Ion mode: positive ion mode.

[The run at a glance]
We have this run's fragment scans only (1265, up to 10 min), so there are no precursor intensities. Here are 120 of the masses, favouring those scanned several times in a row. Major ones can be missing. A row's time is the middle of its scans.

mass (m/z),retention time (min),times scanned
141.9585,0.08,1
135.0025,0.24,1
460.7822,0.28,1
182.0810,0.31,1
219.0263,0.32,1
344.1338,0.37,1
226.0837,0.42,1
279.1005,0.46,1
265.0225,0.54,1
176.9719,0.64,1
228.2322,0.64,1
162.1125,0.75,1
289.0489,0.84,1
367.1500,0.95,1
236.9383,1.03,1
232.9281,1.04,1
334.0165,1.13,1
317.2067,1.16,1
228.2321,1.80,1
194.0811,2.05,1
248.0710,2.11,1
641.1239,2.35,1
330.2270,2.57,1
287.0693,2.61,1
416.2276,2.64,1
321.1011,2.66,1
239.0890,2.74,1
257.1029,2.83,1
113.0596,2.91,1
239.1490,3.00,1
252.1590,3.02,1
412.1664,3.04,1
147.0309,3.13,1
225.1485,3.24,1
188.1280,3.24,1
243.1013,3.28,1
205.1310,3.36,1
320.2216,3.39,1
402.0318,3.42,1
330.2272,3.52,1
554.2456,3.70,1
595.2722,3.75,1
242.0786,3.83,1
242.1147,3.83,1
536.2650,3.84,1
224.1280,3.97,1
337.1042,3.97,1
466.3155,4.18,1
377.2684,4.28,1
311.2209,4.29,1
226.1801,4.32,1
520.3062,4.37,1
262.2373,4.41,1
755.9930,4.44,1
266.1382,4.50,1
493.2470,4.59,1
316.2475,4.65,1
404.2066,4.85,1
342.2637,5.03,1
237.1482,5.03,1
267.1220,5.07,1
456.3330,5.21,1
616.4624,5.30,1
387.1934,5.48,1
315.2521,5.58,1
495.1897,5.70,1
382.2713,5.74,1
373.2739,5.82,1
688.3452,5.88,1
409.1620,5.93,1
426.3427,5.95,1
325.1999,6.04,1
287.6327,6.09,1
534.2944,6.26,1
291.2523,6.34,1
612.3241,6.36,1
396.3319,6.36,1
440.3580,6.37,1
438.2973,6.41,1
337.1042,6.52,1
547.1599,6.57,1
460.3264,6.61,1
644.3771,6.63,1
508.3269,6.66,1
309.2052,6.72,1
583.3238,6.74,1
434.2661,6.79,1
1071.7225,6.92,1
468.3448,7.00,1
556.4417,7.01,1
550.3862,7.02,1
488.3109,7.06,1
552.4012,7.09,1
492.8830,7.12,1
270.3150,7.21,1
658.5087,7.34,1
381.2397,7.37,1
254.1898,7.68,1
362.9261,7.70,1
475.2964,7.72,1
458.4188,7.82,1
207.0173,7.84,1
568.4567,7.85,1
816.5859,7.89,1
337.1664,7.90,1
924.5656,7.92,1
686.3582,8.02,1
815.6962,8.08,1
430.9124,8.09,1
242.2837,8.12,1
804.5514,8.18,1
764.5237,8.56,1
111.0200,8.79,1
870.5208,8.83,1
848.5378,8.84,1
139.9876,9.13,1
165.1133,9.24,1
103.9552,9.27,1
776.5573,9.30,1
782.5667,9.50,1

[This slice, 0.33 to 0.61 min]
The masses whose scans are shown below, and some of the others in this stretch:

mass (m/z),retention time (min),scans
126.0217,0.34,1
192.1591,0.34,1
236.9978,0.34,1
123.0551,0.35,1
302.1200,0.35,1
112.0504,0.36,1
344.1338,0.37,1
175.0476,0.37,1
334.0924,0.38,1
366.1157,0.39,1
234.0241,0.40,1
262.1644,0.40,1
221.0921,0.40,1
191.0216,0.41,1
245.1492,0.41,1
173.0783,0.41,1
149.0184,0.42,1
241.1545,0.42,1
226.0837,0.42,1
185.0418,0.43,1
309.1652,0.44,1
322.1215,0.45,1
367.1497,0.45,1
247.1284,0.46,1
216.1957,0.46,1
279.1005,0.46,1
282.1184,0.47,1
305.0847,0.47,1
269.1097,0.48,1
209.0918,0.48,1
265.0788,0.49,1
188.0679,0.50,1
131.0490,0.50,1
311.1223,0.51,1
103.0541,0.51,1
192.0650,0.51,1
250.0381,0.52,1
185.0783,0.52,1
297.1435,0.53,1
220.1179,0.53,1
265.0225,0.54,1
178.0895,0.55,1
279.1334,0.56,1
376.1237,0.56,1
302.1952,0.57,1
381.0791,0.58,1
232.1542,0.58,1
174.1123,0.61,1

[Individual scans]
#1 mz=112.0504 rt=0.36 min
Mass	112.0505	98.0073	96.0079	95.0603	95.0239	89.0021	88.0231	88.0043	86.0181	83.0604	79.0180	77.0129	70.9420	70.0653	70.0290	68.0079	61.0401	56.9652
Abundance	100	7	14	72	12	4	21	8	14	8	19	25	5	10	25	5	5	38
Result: Ion C4H6N3O+, likely [M+H]+ of C4H5N3O; structure open.

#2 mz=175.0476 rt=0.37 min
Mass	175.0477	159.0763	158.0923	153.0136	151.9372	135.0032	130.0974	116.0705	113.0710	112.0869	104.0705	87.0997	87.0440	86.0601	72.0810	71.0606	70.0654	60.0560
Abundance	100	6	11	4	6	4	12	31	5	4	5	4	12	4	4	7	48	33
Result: Composition C7H8N2NaO2+; not identified further. This ion alone may not settle the call.

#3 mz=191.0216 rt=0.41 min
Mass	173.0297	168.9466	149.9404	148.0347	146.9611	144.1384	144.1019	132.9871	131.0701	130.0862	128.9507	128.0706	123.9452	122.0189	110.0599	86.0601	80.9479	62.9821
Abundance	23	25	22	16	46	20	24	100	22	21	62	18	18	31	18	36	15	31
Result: Tentative composition C7H8KN2O2+. This ion alone may not settle the call. Much of the strong signal is not assigned to this ion.

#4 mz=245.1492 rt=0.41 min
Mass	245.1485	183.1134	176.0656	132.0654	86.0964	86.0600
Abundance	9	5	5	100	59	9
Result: Tentatively CC(C)CC(N)C(=O)N1CC(O)CC1C(=O)O or a related isomer (C11H20N2O4, [M+H]+). Class: Carboxylic acids and derivatives.
Annotated peaks:
86.0600 = C4H8NO+ loss of C7H13NO3
86.0964 = C5H12N+ loss of C6H9NO4
132.0654 = C5H10NO3+ loss of C6H11NO
183.1134 = C9H15N2O2+ loss of C2H6O2
245.1485 = C11H21N2O4+ precursor

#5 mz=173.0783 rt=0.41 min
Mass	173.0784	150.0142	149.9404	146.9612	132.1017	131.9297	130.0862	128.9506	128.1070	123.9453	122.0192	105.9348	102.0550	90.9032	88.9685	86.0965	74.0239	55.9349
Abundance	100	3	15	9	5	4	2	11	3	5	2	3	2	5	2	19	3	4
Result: Likely inorganic or metal-containing ion.

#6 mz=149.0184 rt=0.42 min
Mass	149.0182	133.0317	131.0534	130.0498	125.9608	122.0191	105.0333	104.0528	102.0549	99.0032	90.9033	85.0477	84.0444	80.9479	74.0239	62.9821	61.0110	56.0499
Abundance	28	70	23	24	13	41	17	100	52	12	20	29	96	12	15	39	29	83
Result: By mass alone: 74.0239 C2H4NO2+.

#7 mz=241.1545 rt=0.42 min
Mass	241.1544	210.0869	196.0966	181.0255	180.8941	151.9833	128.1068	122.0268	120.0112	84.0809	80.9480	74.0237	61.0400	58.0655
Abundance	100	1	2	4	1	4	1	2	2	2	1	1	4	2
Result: Tentative composition C12H21N2O3+. This scan alone may not settle the call.

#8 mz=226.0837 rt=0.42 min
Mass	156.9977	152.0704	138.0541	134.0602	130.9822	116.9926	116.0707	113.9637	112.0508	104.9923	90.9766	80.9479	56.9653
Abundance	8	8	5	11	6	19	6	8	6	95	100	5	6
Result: By mass alone: 152.0704 C8H10NO2+, 116.0707 C5H10NO2+, 112.0508 C4H6N3O+.

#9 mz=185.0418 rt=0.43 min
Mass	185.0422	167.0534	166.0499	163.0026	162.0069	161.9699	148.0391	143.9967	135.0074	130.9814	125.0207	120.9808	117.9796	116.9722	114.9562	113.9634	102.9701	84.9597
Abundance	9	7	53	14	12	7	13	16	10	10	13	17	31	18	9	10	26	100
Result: Composition C6H10NaO5+; not identified further. This ion alone may not settle the call. Much of the strong signal is not assigned to this ion.

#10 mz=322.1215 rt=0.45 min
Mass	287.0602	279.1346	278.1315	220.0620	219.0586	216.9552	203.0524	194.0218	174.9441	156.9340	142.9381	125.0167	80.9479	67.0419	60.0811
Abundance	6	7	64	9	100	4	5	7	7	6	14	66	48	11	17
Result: Losses from the precursor: CO2 to 278.1315. By mass alone: 60.0811 C3H10N+. Candidate ion formulas, none certain: C15H20N3O3S+, score 0.38.

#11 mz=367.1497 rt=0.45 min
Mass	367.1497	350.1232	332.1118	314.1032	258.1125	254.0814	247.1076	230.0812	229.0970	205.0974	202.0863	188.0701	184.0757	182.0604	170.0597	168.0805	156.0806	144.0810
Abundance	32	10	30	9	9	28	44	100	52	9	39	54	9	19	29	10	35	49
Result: [M+H]+ of C17H22N2O7; probably 1-beta-D-Glucopyranosyl-L-tryptophan, NC(Cc1cn(C2OC(CO)C(O)C(O)C2O)c2ccccc12)C(=O)O or a near isomer.
Annotated peaks:
144.0810 = C10H10N+
156.0806 = C11H10N+
168.0805 = C12H10N+ loss of C5H13NO7
170.0597 = C11H8NO+ loss of C6H15NO6
182.0604 = C12H8NO+
184.0757 = C12H10NO+ loss of C5H13NO6
188.0701 = C11H10NO2+ loss of C6H13NO5
202.0863 = C12H12NO2+ loss of C5H11NO5
205.0974 = C11H13N2O2+ loss of C6H10O5
229.0970 = C13H13N2O2+ loss of C4H10O5
230.0812 = C13H12NO3+ loss of C4H11NO4
247.1076 = C13H15N2O3+ loss of C4H8O4
254.0814 = C15H12NO3+
258.1125 = C15H16NO3+ loss of C2H7NO4
314.1032 = C17H16NO5+ loss of 2 H2O + NH3
332.1118 = C17H18NO6+ loss of H2O + NH3
350.1232 = C17H20NO7+ loss of NH3
367.1497 = C17H23N2O7+ precursor

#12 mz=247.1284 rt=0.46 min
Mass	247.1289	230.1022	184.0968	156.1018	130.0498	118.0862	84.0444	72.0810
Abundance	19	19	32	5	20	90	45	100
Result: [M+H]+ of C10H18N2O5, probably gamma-glutamylvaline, CC(C)C(NC(=O)CCC(N)C(=O)O)C(=O)O. Class: Carboxylic acids and derivatives.
Annotated peaks:
72.0810 = C4H10N+ valine immonium
84.0444 = C4H6NO+ loss of C6H13NO4
118.0862 = C5H12NO2+ from *NC(C(=O)O)C(C)C
130.0498 = C5H8NO3+ from *C(=O)CCC(N)C(=O)O
156.1018 = C8H14NO2+ loss of C2H5NO3
184.0968 = C9H14NO3+ loss of CH5NO2
230.1022 = C10H16NO5+ loss of NH3
247.1289 = C10H19N2O5+ precursor
Possible structures for C10H18N2O5 [M+H]+ (probability):
gamma-glutamylvaline, CC(C)C(NC(=O)CCC(N)C(=O)O)C(=O)O, p=71%
2-amino-5-[[(1S)-1-carboxybutyl]amino]-5-oxopentanoic acid, CCCC(NC(=O)CCC(N)C(=O)O)C(=O)O, p=4%
other, p=25%

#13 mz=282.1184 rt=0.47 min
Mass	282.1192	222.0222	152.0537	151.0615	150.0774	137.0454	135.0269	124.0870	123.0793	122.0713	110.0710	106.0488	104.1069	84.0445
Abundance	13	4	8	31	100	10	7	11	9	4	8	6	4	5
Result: Tentative composition C11H16N5O4+.
Annotated peaks:
84.0445 = C4H6NO+ loss of C7H10N4O3
110.0710 = C5H8N3+ loss of C6H8N2O4
122.0713 = C6H8N3+ loss of C5H8N2O4
124.0870 = C6H10N3+ loss of C5H6N2O4
137.0454 = C5H5N4O+ loss of C6H11NO3
150.0774 = C6H8N5+ loss of C5H8O4
151.0615 = C6H7N4O+ loss of C5H9NO3
282.1192 = C11H16N5O4+ precursor

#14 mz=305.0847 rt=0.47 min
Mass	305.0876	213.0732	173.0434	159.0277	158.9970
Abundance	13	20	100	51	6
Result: Ion C11H14N4NaO5+, likely [M+Na]+ of C11H14N4O5; structure open.
Annotated peaks:
159.0277 = C5H4N4NaO+ loss of C6H10O4
173.0434 = C6H6N4NaO+ loss of C5H8O4
305.0876 = C11H14N4NaO5+ precursor
Possible structures for C11H14N4O5 [M+Na]+ (probability):
1-Methylinosine, Cn1cnc2c(ncn2C2OC(CO)C(O)C2O)c1=O, p=7%
6-O-methylinosine, COc1ncnc2c1ncn2C1OC(CO)C(O)C1O, p=3%
other, p=90%

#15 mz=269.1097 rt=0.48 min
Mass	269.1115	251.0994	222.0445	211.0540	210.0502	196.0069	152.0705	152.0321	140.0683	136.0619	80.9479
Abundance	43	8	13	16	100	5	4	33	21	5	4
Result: Appears at about the same time as scan 12, and together they fit one molecule, C10H18N2O5, as [M+H]+ there and [M+Na]+ here. The ion is then C10H18N2NaO5+.
Annotated peaks:
140.0683 = C5H11NNaO2+ loss of C5H7NO3
152.0321 = C5H7NNaO3+ loss of C5H11NO2
152.0705 = C8H10NO2+
251.0994 = C10H16N2NaO4+ loss of H2O
269.1115 = C10H18N2NaO5+ precursor
Possible structures for C10H18N2O5 [M+Na]+ (probability):
gamma-glutamylvaline, CC(C)C(NC(=O)CCC(N)C(=O)O)C(=O)O, p=11%
2-amino-5-[[(1S)-1-carboxybutyl]amino]-5-oxopentanoic acid, CCCC(NC(=O)CCC(N)C(=O)O)C(=O)O, p=4%
other, p=85%

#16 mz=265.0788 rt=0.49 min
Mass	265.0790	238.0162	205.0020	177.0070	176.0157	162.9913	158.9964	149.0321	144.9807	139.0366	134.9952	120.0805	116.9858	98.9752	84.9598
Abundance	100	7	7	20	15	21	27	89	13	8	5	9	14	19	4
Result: [M+Na]+ of C10H14N2O5, probably Thymidine, Cc1cn(C2CC(O)C(CO)O2)c(=O)[nH]c1=O.

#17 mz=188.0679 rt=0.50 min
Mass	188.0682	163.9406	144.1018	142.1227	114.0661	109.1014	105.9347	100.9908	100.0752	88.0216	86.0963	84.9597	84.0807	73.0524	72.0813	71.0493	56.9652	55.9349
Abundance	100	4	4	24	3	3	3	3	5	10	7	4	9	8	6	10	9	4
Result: Composition C9H11NNaO2+; not identified further. This ion alone may not settle the call.

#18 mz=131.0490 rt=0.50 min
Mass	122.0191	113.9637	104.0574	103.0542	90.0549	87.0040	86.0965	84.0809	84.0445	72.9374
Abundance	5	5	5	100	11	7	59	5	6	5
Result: Losses from the precursor: CO to 103.0542. By mass alone: 103.0542 C8H7+.

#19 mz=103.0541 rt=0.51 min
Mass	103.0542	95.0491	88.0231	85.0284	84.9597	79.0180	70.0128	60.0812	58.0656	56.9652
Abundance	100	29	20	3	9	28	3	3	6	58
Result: Tentative composition C8H7+. May be an in-source fragment. Much of the strong signal is not assigned to this ion.

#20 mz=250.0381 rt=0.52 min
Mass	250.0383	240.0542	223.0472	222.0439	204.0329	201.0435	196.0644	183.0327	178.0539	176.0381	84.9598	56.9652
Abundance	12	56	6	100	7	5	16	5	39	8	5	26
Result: Probably not a sample metabolite as such: calcium adduct ion, CaC10H12NO4+.

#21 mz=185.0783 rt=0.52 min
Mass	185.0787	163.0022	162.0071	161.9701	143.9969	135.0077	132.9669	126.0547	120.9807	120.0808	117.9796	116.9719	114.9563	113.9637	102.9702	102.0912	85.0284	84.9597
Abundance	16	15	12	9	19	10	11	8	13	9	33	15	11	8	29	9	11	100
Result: Likely inorganic or metal-containing ion.

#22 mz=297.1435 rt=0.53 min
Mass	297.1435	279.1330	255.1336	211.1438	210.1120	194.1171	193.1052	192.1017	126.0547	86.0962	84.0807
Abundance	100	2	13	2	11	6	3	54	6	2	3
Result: Ion C14H21N2O5+, likely [M+H]+ of C14H20N2O5; structure open. Class: Carboxylic acids and derivatives.
Annotated peaks:
84.0807 = C5H10N+
86.0962 = C5H12N+
126.0547 = C6H8NO2+ loss of C8H13NO3
192.1017 = C11H14NO2+ loss of C3H7NO3
194.1171 = C11H16NO2+ loss of C3H5NO3
210.1120 = C11H16NO3+ loss of C3H5NO2
211.1438 = C11H19N2O2+ loss of C3H2O3
255.1336 = C12H19N2O4+ loss of C2H2O
279.1330 = C14H19N2O4+ loss of H2O
297.1435 = C14H21N2O5+ precursor
Possible structures for C14H20N2O5 [M+H]+ (probability):
CC(=O)NC(CCCCn1cc(O)c(=O)cc1C)C(=O)O (in silico), p=10%
CC(=O)NC(CCCCn1ccc(=O)c(O)c1C)C(=O)O (in silico), p=5%
CC(=O)NC(CCCCNCC(=O)c1ccco1)C(=O)O (in silico), p=3%
other, p=82%

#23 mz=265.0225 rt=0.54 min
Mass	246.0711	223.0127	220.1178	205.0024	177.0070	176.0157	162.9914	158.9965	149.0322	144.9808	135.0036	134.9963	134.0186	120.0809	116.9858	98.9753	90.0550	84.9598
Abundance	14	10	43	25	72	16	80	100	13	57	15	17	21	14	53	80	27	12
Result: Probably not a sample metabolite as such: calcium adduct ion, CaC7H13O8+. This scan alone may not settle the call.

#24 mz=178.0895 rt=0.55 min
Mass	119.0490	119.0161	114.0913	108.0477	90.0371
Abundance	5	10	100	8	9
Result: Tentative composition C7H16NO2S+.
Annotated peaks:
90.0371 = C3H8NS+ loss of C4H8O2
108.0477 = C3H10NOS+ loss of C4H6O
114.0913 = C6H12NO+ loss of CH4OS
119.0161 = C4H7O2S+ loss of C3H9N

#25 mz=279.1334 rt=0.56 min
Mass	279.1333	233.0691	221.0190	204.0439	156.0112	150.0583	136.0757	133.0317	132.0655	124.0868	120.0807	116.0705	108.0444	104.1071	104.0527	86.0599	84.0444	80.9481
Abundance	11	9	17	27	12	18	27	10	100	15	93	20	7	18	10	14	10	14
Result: [M+H]+ of C14H18N2O4; probably NC(Cc1ccccc1)C(=O)N1CC(O)CC1C(=O)O or a near isomer. Class: Carboxylic acids and derivatives.
Annotated peaks:
84.0444 = C4H6NO+ loss of C10H13NO3
86.0599 = C4H8NO+ loss of C10H11NO3
104.1071 = C5H14NO+ loss of C9H5NO3
108.0444 = C6H6NO+ loss of C8H13NO3
116.0705 = C5H10NO2+ loss of C9H9NO2
120.0807 = C8H10N+ loss of C6H9NO4
132.0655 = C5H10NO3+ loss of C9H9NO
136.0757 = C8H10NO+ loss of C6H9NO3
279.1333 = C14H19N2O4+ precursor

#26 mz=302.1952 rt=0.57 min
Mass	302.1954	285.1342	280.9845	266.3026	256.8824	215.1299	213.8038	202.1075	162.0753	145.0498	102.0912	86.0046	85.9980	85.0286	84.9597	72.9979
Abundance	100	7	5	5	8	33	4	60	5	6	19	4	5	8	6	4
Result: Ion C15H28NO5+, likely [M+H]+ of C15H27NO5; structure open. This scan alone may not settle the call.
Annotated peaks:
85.0286 = C4H5O2+
102.0912 = C5H12NO+
145.0498 = C6H9O4+ loss of C9H19NO
162.0753 = C6H12NO4+ loss of C9H16O
202.1075 = C9H16NO4+ loss of C6H12O
215.1299 = C14H17NO+•
302.1954 = C15H28NO5+ precursor
Possible structures for C15H27NO5 [M+H]+ (probability):
CC1(C)CC(OC(=O)CCC(=O)O)CC(C)(C)N1CCO, p=44%
CC1(C)CC(O)CC(C)(C)N1CCOC(=O)CCC(=O)O, p=6%
other, p=50%

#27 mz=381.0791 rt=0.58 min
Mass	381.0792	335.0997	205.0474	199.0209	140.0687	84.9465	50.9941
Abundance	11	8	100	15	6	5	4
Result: Tentative composition C15H18NaO10+.
Annotated peaks:
199.0209 = C6H8NaO6+ loss of C9H10O4
205.0474 = C9H10NaO4+ loss of C6H8O6
381.0792 = C15H18NaO10+ precursor

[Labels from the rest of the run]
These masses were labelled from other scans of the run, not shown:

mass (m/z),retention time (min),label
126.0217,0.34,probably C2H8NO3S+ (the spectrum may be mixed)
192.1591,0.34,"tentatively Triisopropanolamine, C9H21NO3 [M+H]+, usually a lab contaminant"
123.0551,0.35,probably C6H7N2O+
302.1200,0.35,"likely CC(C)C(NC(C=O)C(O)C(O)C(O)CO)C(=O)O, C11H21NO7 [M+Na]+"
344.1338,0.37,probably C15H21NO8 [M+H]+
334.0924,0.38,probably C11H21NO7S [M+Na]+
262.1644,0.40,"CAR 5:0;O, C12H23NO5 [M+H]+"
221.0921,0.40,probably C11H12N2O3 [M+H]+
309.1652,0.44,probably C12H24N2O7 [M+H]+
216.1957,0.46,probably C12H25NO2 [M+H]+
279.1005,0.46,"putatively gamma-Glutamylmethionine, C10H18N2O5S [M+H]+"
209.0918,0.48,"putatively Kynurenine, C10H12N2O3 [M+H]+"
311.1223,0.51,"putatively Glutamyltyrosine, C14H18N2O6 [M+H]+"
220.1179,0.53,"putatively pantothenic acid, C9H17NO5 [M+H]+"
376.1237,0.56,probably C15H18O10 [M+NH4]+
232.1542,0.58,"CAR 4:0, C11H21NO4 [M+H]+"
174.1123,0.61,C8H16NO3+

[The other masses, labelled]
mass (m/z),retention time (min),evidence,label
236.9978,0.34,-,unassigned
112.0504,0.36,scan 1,probably C4H5N3O [M+H]+
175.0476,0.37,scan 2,probably C7H8N2NaO2+
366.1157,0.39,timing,probably [M+Na]+ of the molecule that gives 344.1338 (C15H21NO8)
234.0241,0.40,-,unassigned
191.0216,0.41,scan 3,tentatively C7H8KN2O2+ (the spectrum may be mixed)
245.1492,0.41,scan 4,"tentatively CC(C)CC(N)C(=O)N1CC(O)CC1C(=O)O or an isomer, C11H20N2O4 [M+H]+"
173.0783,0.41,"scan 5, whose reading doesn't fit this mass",unassigned
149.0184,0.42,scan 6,unassigned
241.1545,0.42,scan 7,tentatively C12H21N2O3+
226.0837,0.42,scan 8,unassigned
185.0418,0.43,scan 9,probably C6H10NaO5+ (the spectrum may be mixed)
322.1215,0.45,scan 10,unassigned
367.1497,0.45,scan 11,"likely 1-beta-D-Glucopyranosyl-L-tryptophan or an isomer, C17H22N2O7 [M+H]+"
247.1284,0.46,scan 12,"likely gamma-glutamylvaline, C10H18N2O5 [M+H]+"
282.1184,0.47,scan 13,tentatively C11H16N5O4+
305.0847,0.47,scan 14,probably C11H14N4O5 [M+Na]+
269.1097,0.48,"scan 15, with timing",probably [M+Na]+ of the molecule that gives 247.1284 (likely gamma-glutamylvaline)
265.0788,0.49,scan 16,"likely Thymidine, C10H14N2O5 [M+Na]+"
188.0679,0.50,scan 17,probably C9H11NNaO2+
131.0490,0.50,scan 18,unassigned
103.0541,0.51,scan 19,tentatively C8H7+ (the spectrum may be mixed)
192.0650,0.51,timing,probably [M+H-NH3]+ of the molecule that gives 209.0918 (putatively Kynurenine)
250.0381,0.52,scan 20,probably a calcium adduct ion
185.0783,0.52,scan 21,probably an inorganic or metal-containing ion
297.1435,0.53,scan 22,probably C14H20N2O5 [M+H]+
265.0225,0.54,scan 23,probably a calcium adduct ion
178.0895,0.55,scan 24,tentatively C7H16NO2S+
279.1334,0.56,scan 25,"likely NC(Cc1ccccc1)C(=O)N1CC(O)CC1C(=O)O or an isomer, C14H18N2O4 [M+H]+"
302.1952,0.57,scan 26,probably C15H27NO5 [M+H]+
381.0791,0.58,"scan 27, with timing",probably [M+Na]+ of the molecule that gives 376.1237 (C15H18O10)

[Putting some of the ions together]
- At 0.37 min, 2 masses probably come from one molecule, C15H21NO8: 344.1338 [M+H]+ and 366.1157 [M+Na]+.
- At 0.46 min, 2 masses probably come from one molecule, likely gamma-glutamylvaline (C10H18N2O5): 247.1284 [M+H]+ and 269.1097 [M+Na]+.
- At 0.48 min, 2 masses probably come from one molecule, putatively Kynurenine (C10H12N2O3): 209.0918 [M+H]+ and 192.0650 [M+H-NH3]+.
- At 0.56 min, 2 masses probably come from one molecule, C15H18O10: 376.1237 [M+NH4]+ and 381.0791 [M+Na]+.